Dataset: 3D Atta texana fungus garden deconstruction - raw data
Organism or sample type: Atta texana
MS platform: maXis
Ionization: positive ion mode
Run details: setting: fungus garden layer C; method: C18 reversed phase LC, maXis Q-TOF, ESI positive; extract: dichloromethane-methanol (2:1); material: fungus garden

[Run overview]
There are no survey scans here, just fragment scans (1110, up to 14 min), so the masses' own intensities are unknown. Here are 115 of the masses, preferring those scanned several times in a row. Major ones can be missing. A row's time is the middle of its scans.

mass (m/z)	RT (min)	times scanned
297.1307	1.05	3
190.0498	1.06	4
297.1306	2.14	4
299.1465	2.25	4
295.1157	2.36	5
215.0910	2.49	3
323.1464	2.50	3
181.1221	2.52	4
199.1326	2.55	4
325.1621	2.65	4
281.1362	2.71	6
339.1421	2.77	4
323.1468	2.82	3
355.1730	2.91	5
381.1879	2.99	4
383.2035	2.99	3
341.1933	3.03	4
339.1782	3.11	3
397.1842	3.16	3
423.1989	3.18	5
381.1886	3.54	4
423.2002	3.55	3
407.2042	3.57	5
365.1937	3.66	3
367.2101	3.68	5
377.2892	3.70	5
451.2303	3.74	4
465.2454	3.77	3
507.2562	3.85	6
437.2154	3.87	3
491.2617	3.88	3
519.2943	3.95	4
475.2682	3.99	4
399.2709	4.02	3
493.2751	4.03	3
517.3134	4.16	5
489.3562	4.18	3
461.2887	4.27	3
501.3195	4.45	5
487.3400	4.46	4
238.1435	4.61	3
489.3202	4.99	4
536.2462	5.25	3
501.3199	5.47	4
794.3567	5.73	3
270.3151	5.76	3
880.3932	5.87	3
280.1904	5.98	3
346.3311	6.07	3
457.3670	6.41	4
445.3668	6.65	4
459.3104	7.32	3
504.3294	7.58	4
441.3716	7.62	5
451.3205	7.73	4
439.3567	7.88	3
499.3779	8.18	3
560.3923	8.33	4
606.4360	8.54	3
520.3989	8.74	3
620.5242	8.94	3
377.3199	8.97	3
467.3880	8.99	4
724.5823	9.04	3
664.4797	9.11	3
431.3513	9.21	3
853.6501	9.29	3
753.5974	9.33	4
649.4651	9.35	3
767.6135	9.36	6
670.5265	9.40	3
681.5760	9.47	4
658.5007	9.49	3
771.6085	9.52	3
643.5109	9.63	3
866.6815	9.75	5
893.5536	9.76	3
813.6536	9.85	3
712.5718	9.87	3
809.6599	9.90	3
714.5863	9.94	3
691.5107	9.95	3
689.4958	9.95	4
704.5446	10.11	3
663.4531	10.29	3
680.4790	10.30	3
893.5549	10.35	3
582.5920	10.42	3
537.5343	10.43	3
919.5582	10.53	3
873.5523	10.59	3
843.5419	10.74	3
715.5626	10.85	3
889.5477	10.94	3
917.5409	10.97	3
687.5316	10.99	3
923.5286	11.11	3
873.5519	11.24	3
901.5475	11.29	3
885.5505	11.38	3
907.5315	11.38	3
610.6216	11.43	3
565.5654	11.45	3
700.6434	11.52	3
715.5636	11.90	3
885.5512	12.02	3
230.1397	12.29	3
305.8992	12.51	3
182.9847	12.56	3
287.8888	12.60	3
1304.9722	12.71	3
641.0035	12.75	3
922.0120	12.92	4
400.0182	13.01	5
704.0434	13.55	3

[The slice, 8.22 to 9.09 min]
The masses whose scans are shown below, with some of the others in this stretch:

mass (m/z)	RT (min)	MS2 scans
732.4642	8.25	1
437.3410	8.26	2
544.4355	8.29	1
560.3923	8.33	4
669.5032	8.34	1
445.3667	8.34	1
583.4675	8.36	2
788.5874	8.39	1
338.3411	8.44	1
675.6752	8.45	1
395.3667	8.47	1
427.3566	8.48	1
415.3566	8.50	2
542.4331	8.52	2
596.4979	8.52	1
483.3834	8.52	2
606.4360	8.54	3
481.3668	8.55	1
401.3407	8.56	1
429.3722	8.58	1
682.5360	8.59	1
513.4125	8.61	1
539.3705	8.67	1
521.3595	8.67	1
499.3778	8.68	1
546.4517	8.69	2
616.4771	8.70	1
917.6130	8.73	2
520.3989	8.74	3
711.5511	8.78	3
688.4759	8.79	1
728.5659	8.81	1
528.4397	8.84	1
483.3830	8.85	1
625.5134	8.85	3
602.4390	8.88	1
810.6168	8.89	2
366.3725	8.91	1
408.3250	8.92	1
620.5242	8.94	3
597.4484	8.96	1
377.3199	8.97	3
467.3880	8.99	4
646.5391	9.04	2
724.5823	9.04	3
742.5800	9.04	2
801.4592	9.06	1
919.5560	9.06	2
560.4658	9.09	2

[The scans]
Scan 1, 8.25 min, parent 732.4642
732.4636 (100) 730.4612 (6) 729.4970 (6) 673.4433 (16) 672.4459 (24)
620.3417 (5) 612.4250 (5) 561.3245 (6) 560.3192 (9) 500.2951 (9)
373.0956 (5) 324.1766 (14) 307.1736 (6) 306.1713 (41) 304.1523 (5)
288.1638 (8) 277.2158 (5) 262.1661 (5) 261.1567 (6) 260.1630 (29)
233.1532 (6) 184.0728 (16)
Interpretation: Neutral losses: C2H4O2 to 672.4459.

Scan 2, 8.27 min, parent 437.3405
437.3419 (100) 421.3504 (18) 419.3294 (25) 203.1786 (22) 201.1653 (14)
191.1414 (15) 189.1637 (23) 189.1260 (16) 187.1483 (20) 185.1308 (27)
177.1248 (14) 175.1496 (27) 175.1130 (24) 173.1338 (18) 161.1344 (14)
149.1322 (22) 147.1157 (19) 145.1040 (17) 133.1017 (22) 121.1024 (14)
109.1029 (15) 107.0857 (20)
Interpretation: Composition C30H45O2+; not identified further.

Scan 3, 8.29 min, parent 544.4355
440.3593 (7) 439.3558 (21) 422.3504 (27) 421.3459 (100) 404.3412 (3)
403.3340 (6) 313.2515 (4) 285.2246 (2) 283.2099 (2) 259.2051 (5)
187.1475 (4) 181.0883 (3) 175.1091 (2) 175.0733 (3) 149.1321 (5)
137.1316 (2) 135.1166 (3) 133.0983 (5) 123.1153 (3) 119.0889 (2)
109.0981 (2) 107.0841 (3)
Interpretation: Ion C34H58NO4+, likely [M+NH4]+ of C34H54O4; structure open. Some main peaks are unassigned, so the spectrum may be mixed.

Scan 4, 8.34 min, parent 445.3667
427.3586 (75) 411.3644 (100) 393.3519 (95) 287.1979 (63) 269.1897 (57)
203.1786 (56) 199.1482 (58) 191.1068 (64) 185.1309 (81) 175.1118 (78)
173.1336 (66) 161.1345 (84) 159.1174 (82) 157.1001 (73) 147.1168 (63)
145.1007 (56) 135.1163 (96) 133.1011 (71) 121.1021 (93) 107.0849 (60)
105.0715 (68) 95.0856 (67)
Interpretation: Composition C29H49O3+; not identified further.

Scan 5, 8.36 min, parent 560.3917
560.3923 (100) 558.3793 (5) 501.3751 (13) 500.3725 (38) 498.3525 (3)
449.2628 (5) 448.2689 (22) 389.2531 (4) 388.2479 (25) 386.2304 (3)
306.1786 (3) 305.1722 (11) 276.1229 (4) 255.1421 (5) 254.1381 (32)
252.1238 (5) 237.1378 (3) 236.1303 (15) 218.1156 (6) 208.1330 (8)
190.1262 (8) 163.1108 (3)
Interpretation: Ion C31H55NNaO6+, likely [M+Na]+ of C31H55NO6; structure open.
Peak formulas, by exact mass: 163.1108: C11H15O+ | 208.1330: C12H18NO2+ | 218.1156: C11H17NNaO2+ | 252.1238: C13H18NO4+ | 254.1381: C13H20NO4+ | 276.1229: C15H18NO4+ | 305.1722: C16H26NaO4+ | 386.2304: C21H33NNaO4+ | 448.2689: C23H39NNaO6+ | 498.3525: C29H49NNaO4+ | 560.3923: precursor

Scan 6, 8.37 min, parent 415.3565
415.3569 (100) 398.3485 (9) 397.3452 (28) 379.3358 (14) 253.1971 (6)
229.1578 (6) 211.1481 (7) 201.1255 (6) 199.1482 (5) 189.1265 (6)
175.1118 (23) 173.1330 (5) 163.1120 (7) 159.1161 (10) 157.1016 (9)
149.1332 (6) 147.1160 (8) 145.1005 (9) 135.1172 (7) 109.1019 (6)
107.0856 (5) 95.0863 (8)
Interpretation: Ion C28H47O2+, likely [M+H]+ of C28H46O2; structure open.
Structure candidates for C28H46O2 [M+H]+, most likely first: CC(C)C(C)CCC(C)C1CCC2C3C(C=O)=C4CC(O)CCC4(C)C3CCC12C, p=17% | 7-Ketocampesterol, CC(C)C(C)CCC(C)C1CCC2C3C(=O)C=C4CC(O)CCC4(C)C3CCC12C, p=12% | CCC(CCCC1CCC2C3C(=O)C=C4CC(O)CCC4(C)C3CCC12C)C(C)C, p=3% | other, p=68%
Peak formulas, by exact mass: 95.0863: C7H11+ | 107.0856: C8H11+ | 109.1019: C8H13+ | 135.1172: C10H15+ | 145.1005: C11H13+ | 147.1160: C11H15+ | 149.1332: C11H17+ | 157.1016: C12H13+ | 159.1161: C12H15+ | 163.1120: C11H15O+ | 173.1330: C13H17+ | 175.1118: C12H15O+ | 189.1265: C13H17O+ | 199.1482: C15H19+ | 211.1481: C16H19+ | 229.1578: C16H21O+ | 379.3358: C28H43+ | 397.3452: C28H45O+ | 415.3569: precursor

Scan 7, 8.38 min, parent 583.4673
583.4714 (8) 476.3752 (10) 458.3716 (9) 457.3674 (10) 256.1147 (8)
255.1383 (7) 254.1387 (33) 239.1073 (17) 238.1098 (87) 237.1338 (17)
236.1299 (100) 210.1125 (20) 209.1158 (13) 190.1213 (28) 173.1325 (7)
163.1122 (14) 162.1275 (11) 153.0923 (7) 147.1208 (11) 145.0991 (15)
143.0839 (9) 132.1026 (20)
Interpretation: By mass alone: 173.1325 C13H17+, 163.1122 C11H15O+, 162.1275 C11H16N+, 132.1026 C6H14NO2+.

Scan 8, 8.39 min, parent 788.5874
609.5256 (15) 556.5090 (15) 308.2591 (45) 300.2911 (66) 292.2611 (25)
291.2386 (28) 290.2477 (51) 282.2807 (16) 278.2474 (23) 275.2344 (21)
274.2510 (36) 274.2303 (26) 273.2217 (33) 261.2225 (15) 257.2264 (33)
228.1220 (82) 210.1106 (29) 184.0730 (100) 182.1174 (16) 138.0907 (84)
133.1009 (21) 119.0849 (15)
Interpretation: By mass alone: 133.1009 C10H13+, 119.0849 C9H11+.

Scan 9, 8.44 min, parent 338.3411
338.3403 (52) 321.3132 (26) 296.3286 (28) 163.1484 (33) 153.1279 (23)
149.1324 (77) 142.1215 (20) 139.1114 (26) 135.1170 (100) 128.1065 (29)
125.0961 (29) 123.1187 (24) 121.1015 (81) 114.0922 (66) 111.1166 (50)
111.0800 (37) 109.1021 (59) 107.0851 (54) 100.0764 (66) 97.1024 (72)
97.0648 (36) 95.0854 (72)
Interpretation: Tentatively the lipid FA 22:1 amide (C22H43NO, [M+H]+).
Peak formulas, by exact mass: 95.0854: C7H11+ | 97.0648: C6H9O+ | 100.0764: C5H10NO+ | 107.0851: C8H11+ | 109.1021: C8H13+ | 111.0800: C7H11O+ | 111.1166: C8H15+ | 114.0922: C6H12NO+ | 121.1015: C9H13+ | 125.0961: C8H13O+ | 128.1065: C7H14NO+ | 135.1170: C10H15+ | 139.1114: C9H15O+ | 142.1215: C8H16NO+ | 149.1324: C11H17+ | 153.1279: C10H17O+ | 163.1484: C12H19+ | 338.3403: precursor

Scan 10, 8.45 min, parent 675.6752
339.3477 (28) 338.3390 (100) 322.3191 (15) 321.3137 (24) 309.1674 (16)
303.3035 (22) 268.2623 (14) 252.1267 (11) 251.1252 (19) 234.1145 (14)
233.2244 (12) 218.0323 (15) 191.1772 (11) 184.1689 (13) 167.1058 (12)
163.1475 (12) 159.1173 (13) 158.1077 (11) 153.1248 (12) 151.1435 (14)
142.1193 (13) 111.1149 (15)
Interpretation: Elutes with scan 9, and together they fit one molecule, C22H43NO, as [M+H]+ there and [2M+H]+ here. So this ion is probably C44H87N2O2+.

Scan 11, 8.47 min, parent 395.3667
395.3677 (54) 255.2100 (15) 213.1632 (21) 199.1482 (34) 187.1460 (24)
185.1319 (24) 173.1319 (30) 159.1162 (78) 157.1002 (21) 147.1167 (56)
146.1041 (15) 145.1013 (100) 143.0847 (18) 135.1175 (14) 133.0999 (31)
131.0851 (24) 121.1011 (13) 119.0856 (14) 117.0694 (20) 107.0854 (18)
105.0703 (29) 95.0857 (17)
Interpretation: Ion formula probably C29H47+.
Structure candidates, most likely first: Ikshusterol, CCC(CCC(C)C1CCC2C3C(O)C=C4CC(O)CCC4(C)C3CCC12C)C(C)C as [M+H-2H2O]+, p=19% | Stigmast-4-ene-3,6-diol, CCC(CCC(C)C1CCC2C3CC(O)C4=CC(O)CCC4(C)C3CCC12C)C(C)C as [M+H-2H2O]+, p=4% | CCC(CCC(C)C1CCC2C3C=CC4=CC=CCC4(C)C3CCC12C)C(C)C as [M+H]+, p=4% | other, p=73%
Peak formulas, by exact mass: 95.0857: C7H11+ | 105.0703: C8H9+ | 107.0854: C8H11+ | 117.0694: C9H9+ | 119.0856: C9H11+ | 121.1011: C9H13+ | 131.0851: C10H11+ | 135.1175: C10H15+ | 143.0847: C11H11+ | 145.1013: C11H13+ | 147.1167: C11H15+ | 157.1002: C12H13+ | 159.1162: C12H15+ | 173.1319: C13H17+ | 185.1319: C14H17+ | 199.1482: C15H19+ | 213.1632: C16H21+ | 255.2100: C19H27+ | 395.3677: precursor

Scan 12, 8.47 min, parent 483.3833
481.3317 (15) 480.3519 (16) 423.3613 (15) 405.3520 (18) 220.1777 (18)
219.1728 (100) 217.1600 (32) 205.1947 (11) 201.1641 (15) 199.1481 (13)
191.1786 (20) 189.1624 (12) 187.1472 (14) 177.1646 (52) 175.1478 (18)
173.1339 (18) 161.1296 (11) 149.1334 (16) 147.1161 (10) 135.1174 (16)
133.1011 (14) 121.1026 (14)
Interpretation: Ion C32H51O3+, likely [M+H]+ of C32H50O3; structure open.

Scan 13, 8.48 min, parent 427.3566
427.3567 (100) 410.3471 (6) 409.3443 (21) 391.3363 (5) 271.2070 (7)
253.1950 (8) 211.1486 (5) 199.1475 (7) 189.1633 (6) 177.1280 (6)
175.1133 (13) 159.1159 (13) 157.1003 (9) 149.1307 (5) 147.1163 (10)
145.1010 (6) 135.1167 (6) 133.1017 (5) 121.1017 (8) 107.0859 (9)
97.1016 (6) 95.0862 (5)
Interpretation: Ion C29H47O2+, likely [M+H]+ of C29H46O2; structure open. Likely class: Steroids and steroid derivatives.
Peak formulas, by exact mass: 95.0862: C7H11+ | 97.1016: C7H13+ | 107.0859: C8H11+ | 121.1017: C9H13+ | 133.1017: C10H13+ | 135.1167: C10H15+ | 145.1010: C11H13+ | 147.1163: C11H15+ | 157.1003: C12H13+ | 159.1159: C12H15+ | 177.1280: C12H17O+ | 189.1633: C14H21+ | 199.1475: C15H19+ | 211.1486: C16H19+ | 253.1950: C19H25+ | 391.3363: C29H43+ | 409.3443: C29H45O+ | 427.3567: precursor

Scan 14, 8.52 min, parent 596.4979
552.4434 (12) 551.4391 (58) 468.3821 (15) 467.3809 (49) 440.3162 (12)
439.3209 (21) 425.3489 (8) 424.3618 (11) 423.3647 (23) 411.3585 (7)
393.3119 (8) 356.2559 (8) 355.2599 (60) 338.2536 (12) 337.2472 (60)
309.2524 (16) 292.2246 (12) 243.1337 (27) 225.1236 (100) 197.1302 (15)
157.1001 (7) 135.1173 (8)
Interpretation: Neutral losses: C2H7N to 551.4391. By mass alone: 135.1173 C10H15+.

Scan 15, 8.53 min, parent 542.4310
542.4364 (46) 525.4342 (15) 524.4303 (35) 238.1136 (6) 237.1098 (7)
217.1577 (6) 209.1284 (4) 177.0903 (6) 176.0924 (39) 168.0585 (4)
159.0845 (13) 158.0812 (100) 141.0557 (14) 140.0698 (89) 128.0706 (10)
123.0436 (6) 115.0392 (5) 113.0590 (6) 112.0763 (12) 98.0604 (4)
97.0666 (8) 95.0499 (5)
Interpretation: By mass alone: 158.0812 C7H12NO3+, 128.0706 C6H10NO2+, 112.0763 C6H10NO+, 95.0499 C6H7O+.

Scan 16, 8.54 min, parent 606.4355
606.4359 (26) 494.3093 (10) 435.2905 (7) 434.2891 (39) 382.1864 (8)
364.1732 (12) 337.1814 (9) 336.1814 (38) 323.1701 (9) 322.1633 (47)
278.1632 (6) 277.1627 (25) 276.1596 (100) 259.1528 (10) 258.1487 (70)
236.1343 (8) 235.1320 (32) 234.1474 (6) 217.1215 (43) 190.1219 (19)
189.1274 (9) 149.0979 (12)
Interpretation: Ion formula probably C35H60NO7+. A better scan would help confirm this.
Peak formulas, by exact mass: 189.1274: C13H17O+ | 190.1219: C12H16NO+ | 217.1215: C14H17O2+ | 235.1320: C14H19O3+ | 258.1487: C16H20NO2+ | 276.1596: C16H22NO3+ | 322.1633: C17H24NO5+ | 336.1814: C18H26NO5+ | 364.1732: C19H26NO6+ | 382.1864: C19H28NO7+ | 434.2891: C25H40NO5+ | 494.3093: C27H44NO7+ | 606.4359: precursor

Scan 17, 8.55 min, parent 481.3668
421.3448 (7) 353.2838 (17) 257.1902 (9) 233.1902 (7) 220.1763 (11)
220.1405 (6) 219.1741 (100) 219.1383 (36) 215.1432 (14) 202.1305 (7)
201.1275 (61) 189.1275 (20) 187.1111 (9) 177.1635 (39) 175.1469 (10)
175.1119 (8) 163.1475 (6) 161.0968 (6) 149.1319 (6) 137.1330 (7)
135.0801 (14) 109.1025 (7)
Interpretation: Ion C32H49O3+, likely [M+H]+ of C32H48O3; structure open.
Peak formulas, by exact mass: 135.0801: C9H11O+ | 137.1330: C10H17+ | 149.1319: C11H17+ | 161.0968: C11H13O+ | 163.1475: C12H19+ | 175.1119: C12H15O+ | 177.1635: C13H21+ | 187.1111: C13H15O+ | 189.1275: C13H17O+ | 201.1275: C14H17O+ | 215.1432: C15H19O+ | 219.1383: C14H19O2+ | 219.1741: C15H23O+ | 233.1902: C16H25O+ | 257.1902: C18H25O+ | 353.2838: C25H37O+ | 421.3448: C30H45O+

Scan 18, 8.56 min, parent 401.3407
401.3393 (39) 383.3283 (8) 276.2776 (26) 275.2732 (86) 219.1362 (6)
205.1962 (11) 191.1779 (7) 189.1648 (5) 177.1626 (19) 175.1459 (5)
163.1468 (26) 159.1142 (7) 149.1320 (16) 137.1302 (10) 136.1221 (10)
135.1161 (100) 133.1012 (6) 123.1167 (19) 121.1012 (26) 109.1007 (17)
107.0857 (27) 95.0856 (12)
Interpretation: Ion C27H45O2+, likely [M+H]+ of C27H44O2; structure open.
Peak formulas, by exact mass: 95.0856: C7H11+ | 107.0857: C8H11+ | 109.1007: C8H13+ | 121.1012: C9H13+ | 123.1167: C9H15+ | 133.1012: C10H13+ | 135.1161: C10H15+ | 149.1320: C11H17+ | 177.1626: C13H21+ | 275.2732: C20H35+ | 401.3393: precursor

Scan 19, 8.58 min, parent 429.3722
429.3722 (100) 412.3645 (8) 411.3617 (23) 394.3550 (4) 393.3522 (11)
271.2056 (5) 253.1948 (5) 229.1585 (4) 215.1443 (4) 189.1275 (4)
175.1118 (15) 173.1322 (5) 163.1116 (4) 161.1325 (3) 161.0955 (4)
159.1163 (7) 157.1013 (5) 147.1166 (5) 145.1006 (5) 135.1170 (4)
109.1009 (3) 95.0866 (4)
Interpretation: [M+H]+ of C29H48O2; a weak lead is CCC(CCC(C)C1CCC2C3C(=O)C=C4CC(O)CCC4(C)C3CCC12C)C(C)C or something close to it.
Structure candidates for C29H48O2 [M+H]+, most likely first: CCC(CCC(C)C1CCC2C3C(=O)C=C4CC(O)CCC4(C)C3CCC12C)C(C)C, p=35% | CCC(CCC(C)C1CCC2C3C(C=O)=C4CC(O)CCC4(C)C3CCC12C)C(C)C, p=7% | Stigmastane-3,6-dione, CCC(CCC(C)C1CCC2C3CC(=O)C4CC(=O)CCC4(C)C3CCC12C)C(C)C, p=5% | other, p=53%
Peak formulas, by exact mass: 109.1009: C8H13+ | 135.1170: C10H15+ | 145.1006: C11H13+ | 147.1166: C11H15+ | 157.1013: C12H13+ | 159.1163: C12H15+ | 161.0955: C11H13O+ | 161.1325: C12H17+ | 163.1116: C11H15O+ | 173.1322: C13H17+ | 175.1118: C12H15O+ | 189.1275: C13H17O+ | 229.1585: C16H21O+ | 271.2056: C19H27O+ | 393.3522: C29H45+ | 411.3617: C29H47O+ | 429.3722: precursor

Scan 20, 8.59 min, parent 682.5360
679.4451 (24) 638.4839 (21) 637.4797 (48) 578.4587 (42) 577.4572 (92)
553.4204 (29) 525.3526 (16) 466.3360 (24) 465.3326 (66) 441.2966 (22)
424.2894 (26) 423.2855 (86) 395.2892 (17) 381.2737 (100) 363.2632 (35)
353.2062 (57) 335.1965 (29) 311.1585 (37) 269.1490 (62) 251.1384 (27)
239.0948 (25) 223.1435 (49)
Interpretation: Neutral losses: C2H7N to 637.4797.

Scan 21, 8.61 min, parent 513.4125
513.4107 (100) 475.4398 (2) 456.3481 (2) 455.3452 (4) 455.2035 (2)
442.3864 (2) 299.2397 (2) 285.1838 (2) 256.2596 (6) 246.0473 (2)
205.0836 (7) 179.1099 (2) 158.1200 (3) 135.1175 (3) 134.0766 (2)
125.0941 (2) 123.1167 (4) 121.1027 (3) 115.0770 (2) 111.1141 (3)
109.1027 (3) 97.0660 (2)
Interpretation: By mass alone: 135.1175 C10H15+, 123.1167 C9H15+.

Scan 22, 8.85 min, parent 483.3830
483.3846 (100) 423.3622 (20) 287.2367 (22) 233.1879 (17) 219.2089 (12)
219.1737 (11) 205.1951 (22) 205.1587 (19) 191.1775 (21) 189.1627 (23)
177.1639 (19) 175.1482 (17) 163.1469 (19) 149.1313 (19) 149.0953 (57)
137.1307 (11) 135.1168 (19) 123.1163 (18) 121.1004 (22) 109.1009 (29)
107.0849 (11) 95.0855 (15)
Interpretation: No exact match. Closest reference: 4,5,9,9,13,20,20-heptamethyl-24-oxahexacyclo[17.3.2.0<1,18>.0<4,17>.0<5,14>.0< 8,13>]tetracos-10-yl acetate, CC(=O)OC1CCC2(C)C(CCC3(C)C2CCC2C4C5OCC4(CCC5(C)C)CCC23C)C1(C)C ([M+H-H2O]+ 467.3884), shifted by +15.9949 (+O). (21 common, 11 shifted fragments) That gives C32H51O3+. The formula is firmer than the structure.
Peak formulas, by exact mass: 95.0855: C7H11+ | 107.0849: C8H11+ | 109.1009: C8H13+ | 121.1004: C9H13+ | 123.1163: C9H15+ | 135.1168: C10H15+ | 149.0953: C10H13O+ | 175.1482: C13H19+ | 177.1639: C13H21+ | 189.1627: C14H21+ | 205.1587: C14H21O+ | 205.1951: C15H25+ | 219.1737: C15H23O+ | 287.2367: C20H31O+ | 423.3622: C30H47O+ | 483.3846: precursor

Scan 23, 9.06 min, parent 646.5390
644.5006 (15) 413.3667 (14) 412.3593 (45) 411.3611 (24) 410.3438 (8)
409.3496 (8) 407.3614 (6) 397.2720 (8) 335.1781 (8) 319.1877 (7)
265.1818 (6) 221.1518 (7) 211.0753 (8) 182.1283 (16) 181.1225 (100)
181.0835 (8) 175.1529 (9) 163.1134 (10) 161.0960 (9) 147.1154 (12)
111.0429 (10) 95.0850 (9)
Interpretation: Composition C40H72NO5+; not identified further.
Peak formulas, by exact mass: 95.0850: C7H11+ | 161.0960: C11H13O+ | 181.1225: C11H17O2+ | 211.0753: C14H11O2+ | 411.3611: C29H47O+ | 413.3667: C28H47NO+•

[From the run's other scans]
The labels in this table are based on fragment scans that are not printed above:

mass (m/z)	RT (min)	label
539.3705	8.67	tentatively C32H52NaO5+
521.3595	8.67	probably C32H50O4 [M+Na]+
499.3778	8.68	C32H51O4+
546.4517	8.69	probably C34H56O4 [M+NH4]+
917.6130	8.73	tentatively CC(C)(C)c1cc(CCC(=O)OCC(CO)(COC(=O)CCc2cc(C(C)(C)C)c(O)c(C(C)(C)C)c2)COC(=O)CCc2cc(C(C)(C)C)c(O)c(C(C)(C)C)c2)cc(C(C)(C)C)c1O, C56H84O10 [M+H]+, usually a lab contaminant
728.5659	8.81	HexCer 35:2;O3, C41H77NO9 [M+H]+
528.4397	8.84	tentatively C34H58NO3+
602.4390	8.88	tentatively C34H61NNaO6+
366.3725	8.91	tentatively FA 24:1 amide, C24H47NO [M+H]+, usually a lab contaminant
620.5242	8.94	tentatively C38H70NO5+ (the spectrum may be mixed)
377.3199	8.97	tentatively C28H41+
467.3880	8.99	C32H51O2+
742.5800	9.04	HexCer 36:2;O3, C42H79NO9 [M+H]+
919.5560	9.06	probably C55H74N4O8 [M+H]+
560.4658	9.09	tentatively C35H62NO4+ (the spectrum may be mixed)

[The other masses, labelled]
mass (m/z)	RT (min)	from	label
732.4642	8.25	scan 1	not assigned
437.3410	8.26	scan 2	probably C30H45O2+
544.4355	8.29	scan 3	probably C34H54O4 [M+NH4]+ (the spectrum may be mixed)
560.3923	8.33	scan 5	probably C31H55NO6 [M+Na]+
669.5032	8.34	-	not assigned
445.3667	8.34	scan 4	probably C29H49O3+
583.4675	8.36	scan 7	not assigned
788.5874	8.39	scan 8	not assigned
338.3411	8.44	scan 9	tentatively FA 22:1 amide, C22H43NO [M+H]+, usually a lab contaminant
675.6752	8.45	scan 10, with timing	probably [2M+H]+ of the molecule that gives 338.3411 (tentatively FA 22:1 amide), usually a lab contaminant
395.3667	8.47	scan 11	tentatively C29H47+
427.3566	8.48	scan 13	probably C29H46O2 [M+H]+
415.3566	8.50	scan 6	probably C28H46O2 [M+H]+
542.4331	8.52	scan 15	not assigned
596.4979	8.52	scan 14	not assigned
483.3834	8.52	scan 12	probably C32H50O3 [M+H]+
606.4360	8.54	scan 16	tentatively C35H60NO7+
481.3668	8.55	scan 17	probably C32H48O3 [M+H]+
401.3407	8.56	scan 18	probably C27H44O2 [M+H]+
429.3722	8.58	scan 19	tentatively CCC(CCC(C)C1CCC2C3C(=O)C=C4CC(O)CCC4(C)C3CCC12C)C(C)C or an isomer, C29H48O2 [M+H]+
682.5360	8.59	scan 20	not assigned
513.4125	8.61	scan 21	not assigned
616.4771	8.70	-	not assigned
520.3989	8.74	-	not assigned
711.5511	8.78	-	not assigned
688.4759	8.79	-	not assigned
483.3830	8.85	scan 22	C32H51O3+
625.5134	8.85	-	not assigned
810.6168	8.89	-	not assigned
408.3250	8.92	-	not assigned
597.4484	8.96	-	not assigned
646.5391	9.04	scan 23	C40H72NO5+
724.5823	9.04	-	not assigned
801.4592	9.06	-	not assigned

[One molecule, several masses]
- At 8.44 min, 2 masses probably come from one molecule, tentatively FA 22:1 amide (C22H43NO), usually a lab contaminant: 338.3411 [M+H]+ and 675.6752 [2M+H]+.